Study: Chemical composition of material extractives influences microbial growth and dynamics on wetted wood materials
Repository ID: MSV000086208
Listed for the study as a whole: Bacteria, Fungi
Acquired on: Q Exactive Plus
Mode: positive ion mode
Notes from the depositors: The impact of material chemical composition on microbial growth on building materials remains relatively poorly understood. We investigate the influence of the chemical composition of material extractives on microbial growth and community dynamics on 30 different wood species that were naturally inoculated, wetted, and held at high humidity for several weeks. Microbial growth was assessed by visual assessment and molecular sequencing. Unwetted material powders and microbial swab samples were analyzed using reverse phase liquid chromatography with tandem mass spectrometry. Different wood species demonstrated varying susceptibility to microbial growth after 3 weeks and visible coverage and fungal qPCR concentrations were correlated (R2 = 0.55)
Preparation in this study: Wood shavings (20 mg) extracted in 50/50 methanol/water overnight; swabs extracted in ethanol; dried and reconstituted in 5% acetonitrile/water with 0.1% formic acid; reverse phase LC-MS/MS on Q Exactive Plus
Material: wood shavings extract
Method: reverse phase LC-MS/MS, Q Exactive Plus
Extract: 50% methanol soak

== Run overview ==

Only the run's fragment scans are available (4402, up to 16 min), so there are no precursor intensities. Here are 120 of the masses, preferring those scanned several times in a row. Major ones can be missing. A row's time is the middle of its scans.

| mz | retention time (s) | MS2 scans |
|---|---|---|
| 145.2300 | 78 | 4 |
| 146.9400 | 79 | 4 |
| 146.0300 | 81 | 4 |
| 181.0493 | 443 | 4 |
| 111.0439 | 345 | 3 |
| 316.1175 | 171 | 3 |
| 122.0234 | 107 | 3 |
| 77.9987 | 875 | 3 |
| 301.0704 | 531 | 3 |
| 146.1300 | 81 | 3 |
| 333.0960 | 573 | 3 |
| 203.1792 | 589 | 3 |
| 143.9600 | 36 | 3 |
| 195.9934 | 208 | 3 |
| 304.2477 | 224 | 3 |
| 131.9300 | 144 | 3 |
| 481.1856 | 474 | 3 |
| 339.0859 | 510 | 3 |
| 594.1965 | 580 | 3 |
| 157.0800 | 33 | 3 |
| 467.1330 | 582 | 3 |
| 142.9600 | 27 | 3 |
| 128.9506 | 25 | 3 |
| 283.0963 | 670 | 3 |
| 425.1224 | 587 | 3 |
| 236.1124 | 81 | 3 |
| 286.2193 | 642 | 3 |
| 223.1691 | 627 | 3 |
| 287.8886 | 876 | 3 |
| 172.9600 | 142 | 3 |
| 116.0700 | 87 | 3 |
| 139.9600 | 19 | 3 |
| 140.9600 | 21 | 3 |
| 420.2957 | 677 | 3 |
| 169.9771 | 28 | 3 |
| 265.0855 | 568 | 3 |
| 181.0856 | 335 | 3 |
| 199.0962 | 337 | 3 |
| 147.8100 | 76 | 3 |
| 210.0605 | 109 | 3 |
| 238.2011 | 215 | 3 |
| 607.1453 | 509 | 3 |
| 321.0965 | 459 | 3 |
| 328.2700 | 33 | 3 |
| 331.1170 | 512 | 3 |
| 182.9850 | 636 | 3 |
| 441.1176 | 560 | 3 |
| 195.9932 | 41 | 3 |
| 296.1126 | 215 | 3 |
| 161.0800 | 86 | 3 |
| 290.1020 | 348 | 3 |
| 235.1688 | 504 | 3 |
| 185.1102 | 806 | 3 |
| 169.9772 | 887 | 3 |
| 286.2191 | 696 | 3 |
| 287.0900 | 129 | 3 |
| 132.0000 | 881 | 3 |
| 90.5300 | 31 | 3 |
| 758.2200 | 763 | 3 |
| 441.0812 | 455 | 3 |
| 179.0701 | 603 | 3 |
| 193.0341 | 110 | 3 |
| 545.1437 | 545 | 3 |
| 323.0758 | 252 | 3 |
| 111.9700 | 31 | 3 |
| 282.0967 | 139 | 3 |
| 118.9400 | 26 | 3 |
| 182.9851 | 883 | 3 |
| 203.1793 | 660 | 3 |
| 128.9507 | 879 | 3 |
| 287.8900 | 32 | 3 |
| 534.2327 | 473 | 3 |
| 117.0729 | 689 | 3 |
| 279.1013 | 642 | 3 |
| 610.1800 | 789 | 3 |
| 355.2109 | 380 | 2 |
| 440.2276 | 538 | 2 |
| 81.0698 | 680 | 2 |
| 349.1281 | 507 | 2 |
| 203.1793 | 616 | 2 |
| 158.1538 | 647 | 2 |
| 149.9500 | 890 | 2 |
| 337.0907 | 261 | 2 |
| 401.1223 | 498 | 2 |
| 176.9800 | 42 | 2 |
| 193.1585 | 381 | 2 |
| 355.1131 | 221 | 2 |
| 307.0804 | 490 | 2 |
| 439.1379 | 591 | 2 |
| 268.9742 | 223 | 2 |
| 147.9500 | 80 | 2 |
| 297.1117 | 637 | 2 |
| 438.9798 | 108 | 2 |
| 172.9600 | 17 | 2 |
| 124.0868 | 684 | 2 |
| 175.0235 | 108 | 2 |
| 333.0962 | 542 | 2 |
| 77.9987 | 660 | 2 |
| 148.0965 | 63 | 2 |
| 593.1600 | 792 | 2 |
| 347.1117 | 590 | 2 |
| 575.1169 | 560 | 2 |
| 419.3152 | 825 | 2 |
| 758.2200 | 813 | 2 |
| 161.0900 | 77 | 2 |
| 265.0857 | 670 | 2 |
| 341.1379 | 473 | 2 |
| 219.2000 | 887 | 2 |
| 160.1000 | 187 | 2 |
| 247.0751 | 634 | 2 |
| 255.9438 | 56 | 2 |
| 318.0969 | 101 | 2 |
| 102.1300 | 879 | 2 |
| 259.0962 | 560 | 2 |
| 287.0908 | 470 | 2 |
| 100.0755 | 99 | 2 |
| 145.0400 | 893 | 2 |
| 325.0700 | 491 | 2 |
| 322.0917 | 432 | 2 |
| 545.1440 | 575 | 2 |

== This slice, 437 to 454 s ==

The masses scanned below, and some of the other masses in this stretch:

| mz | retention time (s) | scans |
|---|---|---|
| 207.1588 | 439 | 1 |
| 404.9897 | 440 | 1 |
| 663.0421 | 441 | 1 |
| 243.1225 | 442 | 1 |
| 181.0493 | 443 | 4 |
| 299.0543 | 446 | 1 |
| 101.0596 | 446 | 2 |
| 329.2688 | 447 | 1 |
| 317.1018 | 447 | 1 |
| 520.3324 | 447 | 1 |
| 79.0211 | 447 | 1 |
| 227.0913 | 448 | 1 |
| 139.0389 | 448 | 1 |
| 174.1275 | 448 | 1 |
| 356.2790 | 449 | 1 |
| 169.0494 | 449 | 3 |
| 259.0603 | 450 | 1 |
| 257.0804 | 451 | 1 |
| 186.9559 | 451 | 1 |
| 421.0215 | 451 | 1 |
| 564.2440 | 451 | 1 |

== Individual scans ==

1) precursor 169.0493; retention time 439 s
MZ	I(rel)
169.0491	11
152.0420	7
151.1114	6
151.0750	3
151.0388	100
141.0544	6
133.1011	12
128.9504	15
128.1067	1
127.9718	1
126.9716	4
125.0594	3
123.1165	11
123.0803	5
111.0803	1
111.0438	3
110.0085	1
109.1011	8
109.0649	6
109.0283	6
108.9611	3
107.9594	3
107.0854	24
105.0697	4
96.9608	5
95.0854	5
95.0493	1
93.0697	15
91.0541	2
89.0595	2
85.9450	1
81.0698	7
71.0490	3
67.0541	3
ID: Likely formula C8H8O4 ([M+H]+, ion C8H9O4+).
Peak formulas, by exact mass: m/z 81.0698 C6H9+ loss of C2O4; m/z 109.0283 C6H5O2+ loss of C2H4O2; m/z 141.0544 C7H9O3+ loss of CO; m/z 151.0388 C8H7O3+ loss of H2O; m/z 169.0491 precursor

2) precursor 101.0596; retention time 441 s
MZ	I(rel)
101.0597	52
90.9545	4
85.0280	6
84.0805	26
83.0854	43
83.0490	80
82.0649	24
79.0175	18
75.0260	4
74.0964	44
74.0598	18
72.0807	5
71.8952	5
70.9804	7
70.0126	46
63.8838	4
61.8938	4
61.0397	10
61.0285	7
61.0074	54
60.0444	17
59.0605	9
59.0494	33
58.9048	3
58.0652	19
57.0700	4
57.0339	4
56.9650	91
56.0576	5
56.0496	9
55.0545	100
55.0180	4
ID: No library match. No formula scored well. Precursor loses H2O to 83.0490, C2H2O to 59.0494, CH2O2 to 55.0545. Small ions: 85.0280 C4H5O2+, 83.0490 C5H7O+, 61.0285 C2H5O2+, 60.0444 C2H6NO+, 59.0605 C2H7N2+, 59.0494 C3H7O+, 56.0496 C3H6N+, 55.0545 C4H7+.

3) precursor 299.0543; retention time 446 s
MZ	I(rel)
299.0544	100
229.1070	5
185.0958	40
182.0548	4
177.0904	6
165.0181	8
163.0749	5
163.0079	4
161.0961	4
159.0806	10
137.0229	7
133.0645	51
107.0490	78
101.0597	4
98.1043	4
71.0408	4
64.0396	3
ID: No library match. No formula scored well. Small ions: 107.0490 C7H7O+, 101.0597 C5H9O2+.

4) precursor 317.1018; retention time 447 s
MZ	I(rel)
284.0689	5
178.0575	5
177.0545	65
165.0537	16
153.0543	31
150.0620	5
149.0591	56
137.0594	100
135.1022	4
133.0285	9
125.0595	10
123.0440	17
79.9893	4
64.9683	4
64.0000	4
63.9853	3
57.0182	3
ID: Likely formula C17H16O6 ([M+H]+, ion C17H17O6+). Class: Isoflavonoids.
Peak formulas, by exact mass: m/z 123.0440 C7H7O2+ loss of C10H10O4; m/z 125.0595 C7H9O2+ loss of C10H8O4; m/z 133.0285 C8H5O2+ loss of C9H12O4; m/z 137.0594 C8H9O2+ loss of C9H8O4; m/z 149.0591 C9H9O2+ loss of C8H8O4; m/z 153.0543 C8H9O3+ loss of C9H8O3; m/z 165.0537 C9H9O3+ loss of C8H8O3; m/z 177.0545 C10H9O3+ loss of C7H8O3

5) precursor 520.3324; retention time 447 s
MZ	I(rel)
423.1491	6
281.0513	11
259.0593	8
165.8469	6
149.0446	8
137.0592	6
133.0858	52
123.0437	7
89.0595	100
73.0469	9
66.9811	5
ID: Likely undecaethylene glycol, OCCOCCOCCOCCOCCOCCOCCOCCOCCOCCOCCO (C22H46O12, [M+NH4]+).
Peak formulas, by exact mass: m/z 89.0595 C4H9O2+ (*CCOCCO); m/z 123.0437 C7H7O2+; m/z 133.0858 C6H13O3+ (*CCOCCOCCO); m/z 137.0592 C8H9O2+; m/z 149.0446 C5H9O5+
Candidates for C22H46O12 [M+NH4]+, with the chance of each: 0.85 undecaethylene glycol, OCCOCCOCCOCCOCCOCCOCCOCCOCCOCCOCCO; 0.15 other

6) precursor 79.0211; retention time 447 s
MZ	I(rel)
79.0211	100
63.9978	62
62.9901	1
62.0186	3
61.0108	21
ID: Likely Dimethyl sulfoxide, C[S+](C)[O-] or a close isomer (C2H6OS, [M+H]+).
Peak formulas, by exact mass: m/z 61.0108 C2H5S+ loss of H2O; m/z 79.0211 precursor
Candidates for C2H6OS [M+H]+, with the chance of each: 0.45 Dimethyl sulfoxide, C[S+](C)[O-]; 0.55 other

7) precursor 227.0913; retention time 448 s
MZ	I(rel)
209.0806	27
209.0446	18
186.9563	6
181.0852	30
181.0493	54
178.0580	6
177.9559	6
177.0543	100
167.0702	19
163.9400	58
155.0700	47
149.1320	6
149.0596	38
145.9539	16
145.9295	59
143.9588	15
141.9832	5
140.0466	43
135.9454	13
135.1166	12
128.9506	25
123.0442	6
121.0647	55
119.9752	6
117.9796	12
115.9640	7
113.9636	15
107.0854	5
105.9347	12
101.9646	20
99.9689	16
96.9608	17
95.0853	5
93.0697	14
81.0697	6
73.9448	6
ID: Likely formula C11H14O5 ([M+H]+, ion C11H15O5+).
Peak formulas, by exact mass: m/z 81.0697 C6H9+ loss of C5H6O5; m/z 93.0697 C7H9+ loss of C4H6O5; m/z 95.0853 C7H11+ loss of C4H4O5; m/z 107.0854 C8H11+ loss of C3H4O5; m/z 121.0647 C8H9O+ loss of C3H6O4; m/z 123.0442 C7H7O2+ loss of C4H8O3; m/z 140.0466 C7H8O3+•; m/z 149.0596 C9H9O2+ loss of C2H6O3; m/z 155.0700 C8H11O3+ loss of C3H4O2; m/z 167.0702 C9H11O3+ loss of C2H4O2; m/z 177.0543 C10H9O3+; m/z 181.0493 C9H9O4+ loss of C2H6O; m/z 181.0852 C10H13O3+ loss of CH2O2; m/z 209.0806 C11H13O4+ loss of H2O

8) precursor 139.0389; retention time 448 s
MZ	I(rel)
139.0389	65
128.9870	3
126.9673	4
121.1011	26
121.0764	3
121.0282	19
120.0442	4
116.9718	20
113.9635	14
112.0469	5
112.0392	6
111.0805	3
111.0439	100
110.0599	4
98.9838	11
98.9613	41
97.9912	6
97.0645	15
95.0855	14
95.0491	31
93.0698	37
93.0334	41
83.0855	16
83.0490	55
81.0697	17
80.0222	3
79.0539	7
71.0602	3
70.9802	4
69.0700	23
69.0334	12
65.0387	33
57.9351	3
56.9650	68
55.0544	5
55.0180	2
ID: Ion formula C7H7O3+; adduct and structure open.

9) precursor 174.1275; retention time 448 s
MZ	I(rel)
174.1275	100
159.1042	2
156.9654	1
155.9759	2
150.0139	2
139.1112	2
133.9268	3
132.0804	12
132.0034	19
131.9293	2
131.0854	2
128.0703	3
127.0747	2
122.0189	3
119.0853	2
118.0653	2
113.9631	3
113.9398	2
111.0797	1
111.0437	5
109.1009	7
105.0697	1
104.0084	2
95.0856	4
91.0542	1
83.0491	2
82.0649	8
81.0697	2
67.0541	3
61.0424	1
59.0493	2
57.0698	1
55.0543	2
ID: Tentative composition C12H16N+. The call may need more than this one scan.
Peak formulas, by exact mass: m/z 55.0543 C4H7+ loss of C8H9N; m/z 57.0698 C4H9+ loss of C8H7N; m/z 67.0541 C5H7+ loss of C7H9N; m/z 81.0697 C6H9+ loss of C6H7N; m/z 82.0649 C5H8N+ loss of C7H8; m/z 91.0542 C7H7+ loss of C5H9N; m/z 95.0856 C7H11+ loss of C5H5N; m/z 105.0697 C8H9+ loss of C4H7N; m/z 109.1009 C8H13+ loss of C4H3N; m/z 118.0653 C8H8N+ loss of C4H8; m/z 119.0853 C9H11+ loss of C3H5N; m/z 131.0854 C10H11+ loss of C2H5N; m/z 132.0804 C9H10N+ loss of C3H6; m/z 159.1042 C11H13N+•; m/z 174.1275 precursor

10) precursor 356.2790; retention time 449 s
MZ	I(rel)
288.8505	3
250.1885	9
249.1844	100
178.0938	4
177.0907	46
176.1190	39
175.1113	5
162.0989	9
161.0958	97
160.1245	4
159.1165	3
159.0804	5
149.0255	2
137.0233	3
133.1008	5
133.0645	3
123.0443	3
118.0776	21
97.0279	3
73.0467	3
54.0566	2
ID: Tentative composition C20H38NO4+.
Peak formulas, by exact mass: m/z 118.0776 C9H10+•; m/z 133.1008 C10H13+; m/z 159.0804 C11H11O+; m/z 161.0958 C11H13O+; m/z 175.1113 C12H15O+; m/z 176.1190 C12H16O+•; m/z 177.0907 C11H13O2+

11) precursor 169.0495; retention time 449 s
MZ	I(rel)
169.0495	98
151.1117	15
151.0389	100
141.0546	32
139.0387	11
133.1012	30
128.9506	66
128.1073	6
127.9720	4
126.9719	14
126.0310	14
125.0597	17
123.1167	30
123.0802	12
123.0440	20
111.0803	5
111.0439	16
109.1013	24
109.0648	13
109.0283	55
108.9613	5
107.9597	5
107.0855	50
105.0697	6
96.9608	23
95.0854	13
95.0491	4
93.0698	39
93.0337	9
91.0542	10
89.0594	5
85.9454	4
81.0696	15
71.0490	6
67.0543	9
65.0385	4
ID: Likely formula C8H8O4 ([M+H]+, ion C8H9O4+).
Peak formulas, by exact mass: m/z 65.0385 C5H5+ loss of C3H4O4; m/z 67.0543 C5H7+ loss of C3H2O4; m/z 71.0490 C4H7O+ loss of C4H2O3; m/z 81.0696 C6H9+ loss of C2O4; m/z 91.0542 C7H7+ loss of CH2O4; m/z 93.0337 C6H5O+ loss of C2H4O3; m/z 95.0491 C6H7O+ loss of C2H2O3; m/z 109.0283 C6H5O2+ loss of C2H4O2; m/z 111.0439 C6H7O2+ loss of C2H2O2; m/z 123.0440 C7H7O2+ loss of CH2O2; m/z 125.0597 C7H9O2+ loss of CO2; m/z 126.0310 C6H6O3+•; m/z 139.0387 C7H7O3+ loss of CH2O; m/z 141.0546 C7H9O3+ loss of CO; m/z 151.0389 C8H7O3+ loss of H2O; m/z 169.0495 precursor

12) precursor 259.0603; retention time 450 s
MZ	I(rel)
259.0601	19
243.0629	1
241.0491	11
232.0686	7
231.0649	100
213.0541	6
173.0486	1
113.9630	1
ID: Ion formula C14H11O5+; adduct and structure open.
Peak formulas, by exact mass: m/z 213.0541 C13H9O3+ loss of CH2O2; m/z 231.0649 C13H11O4+ loss of CO; m/z 241.0491 C14H9O4+ loss of H2O; m/z 259.0601 precursor

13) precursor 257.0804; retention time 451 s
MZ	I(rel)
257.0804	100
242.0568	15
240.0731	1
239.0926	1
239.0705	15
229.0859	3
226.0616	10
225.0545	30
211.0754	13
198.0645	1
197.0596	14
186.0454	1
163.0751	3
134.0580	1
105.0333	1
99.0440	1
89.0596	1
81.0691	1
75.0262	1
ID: Ion formula C15H13O4+; adduct and structure open. Class: Phenanthrenes and derivatives.
Peak formulas, by exact mass: m/z 197.0596 C13H9O2+ loss of C2H4O2; m/z 211.0754 C14H11O2+ loss of CH2O2; m/z 225.0545 C14H9O3+ loss of CH4O; m/z 226.0616 C14H10O3+•; m/z 229.0859 C14H13O3+ loss of CO; m/z 239.0705 C15H11O3+ loss of H2O; m/z 242.0568 C14H10O4+•; m/z 257.0804 precursor

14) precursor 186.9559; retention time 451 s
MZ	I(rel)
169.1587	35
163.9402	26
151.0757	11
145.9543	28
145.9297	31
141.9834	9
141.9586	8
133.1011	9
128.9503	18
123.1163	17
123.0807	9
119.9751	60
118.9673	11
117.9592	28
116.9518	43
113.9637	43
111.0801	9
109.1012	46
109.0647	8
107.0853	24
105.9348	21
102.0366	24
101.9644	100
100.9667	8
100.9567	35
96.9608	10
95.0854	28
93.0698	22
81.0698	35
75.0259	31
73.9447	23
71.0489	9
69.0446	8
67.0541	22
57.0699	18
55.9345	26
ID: Likely inorganic or metal-containing ion.

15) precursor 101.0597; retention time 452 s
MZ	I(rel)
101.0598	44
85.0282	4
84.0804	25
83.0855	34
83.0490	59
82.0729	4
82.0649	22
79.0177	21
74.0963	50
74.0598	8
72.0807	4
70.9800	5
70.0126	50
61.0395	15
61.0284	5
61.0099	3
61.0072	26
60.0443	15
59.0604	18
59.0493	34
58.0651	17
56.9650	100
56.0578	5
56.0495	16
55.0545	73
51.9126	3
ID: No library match. No formula scored well. Precursor loses H2O to 83.0490, C2H2O to 59.0493, CH2O2 to 55.0545. Small ions: 83.0490 C5H7O+, 61.0284 C2H5O2+, 60.0443 C2H6NO+, 59.0604 C2H7N2+, 59.0493 C3H7O+, 56.0495 C3H6N+, 55.0545 C4H7+.

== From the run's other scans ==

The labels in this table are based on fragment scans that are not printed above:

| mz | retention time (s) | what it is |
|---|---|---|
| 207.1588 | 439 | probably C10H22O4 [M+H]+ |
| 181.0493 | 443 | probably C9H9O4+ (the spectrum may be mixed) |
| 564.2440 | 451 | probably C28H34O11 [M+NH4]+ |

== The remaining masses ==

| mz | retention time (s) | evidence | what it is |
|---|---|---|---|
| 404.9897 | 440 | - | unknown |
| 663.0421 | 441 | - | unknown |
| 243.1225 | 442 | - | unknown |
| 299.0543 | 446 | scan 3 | unknown |
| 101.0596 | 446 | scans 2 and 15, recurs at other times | unknown (perhaps background, or a peak's tail) |
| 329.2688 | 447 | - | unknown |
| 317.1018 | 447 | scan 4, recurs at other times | probably C17H16O6 [M+H]+ (perhaps background, or a peak's tail) |
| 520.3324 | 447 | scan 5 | likely undecaethylene glycol, C22H46O12 [M+NH4]+, usually a lab contaminant |
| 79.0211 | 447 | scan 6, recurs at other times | likely Dimethyl sulfoxide or an isomer, C2H6OS [M+H]+, usually a lab contaminant (perhaps background, or a peak's tail) |
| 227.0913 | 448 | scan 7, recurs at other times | probably C11H14O5 [M+H]+ (perhaps background, or a peak's tail) |
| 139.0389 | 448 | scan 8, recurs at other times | probably C7H7O3+ (perhaps background, or a peak's tail) |
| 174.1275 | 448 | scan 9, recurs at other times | tentatively C12H16N+ (perhaps background, or a peak's tail) |
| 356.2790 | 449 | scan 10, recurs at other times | tentatively C20H38NO4+ (perhaps background, or a peak's tail) |
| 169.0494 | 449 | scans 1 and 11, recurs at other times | probably C8H8O4 [M+H]+ (perhaps background, or a peak's tail) |
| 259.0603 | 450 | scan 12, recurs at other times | C14H11O5+ (perhaps background, or a peak's tail) |
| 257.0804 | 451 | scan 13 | C15H13O4+ |
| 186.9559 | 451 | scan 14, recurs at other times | probably an inorganic or metal-containing ion (perhaps background, or a peak's tail) |
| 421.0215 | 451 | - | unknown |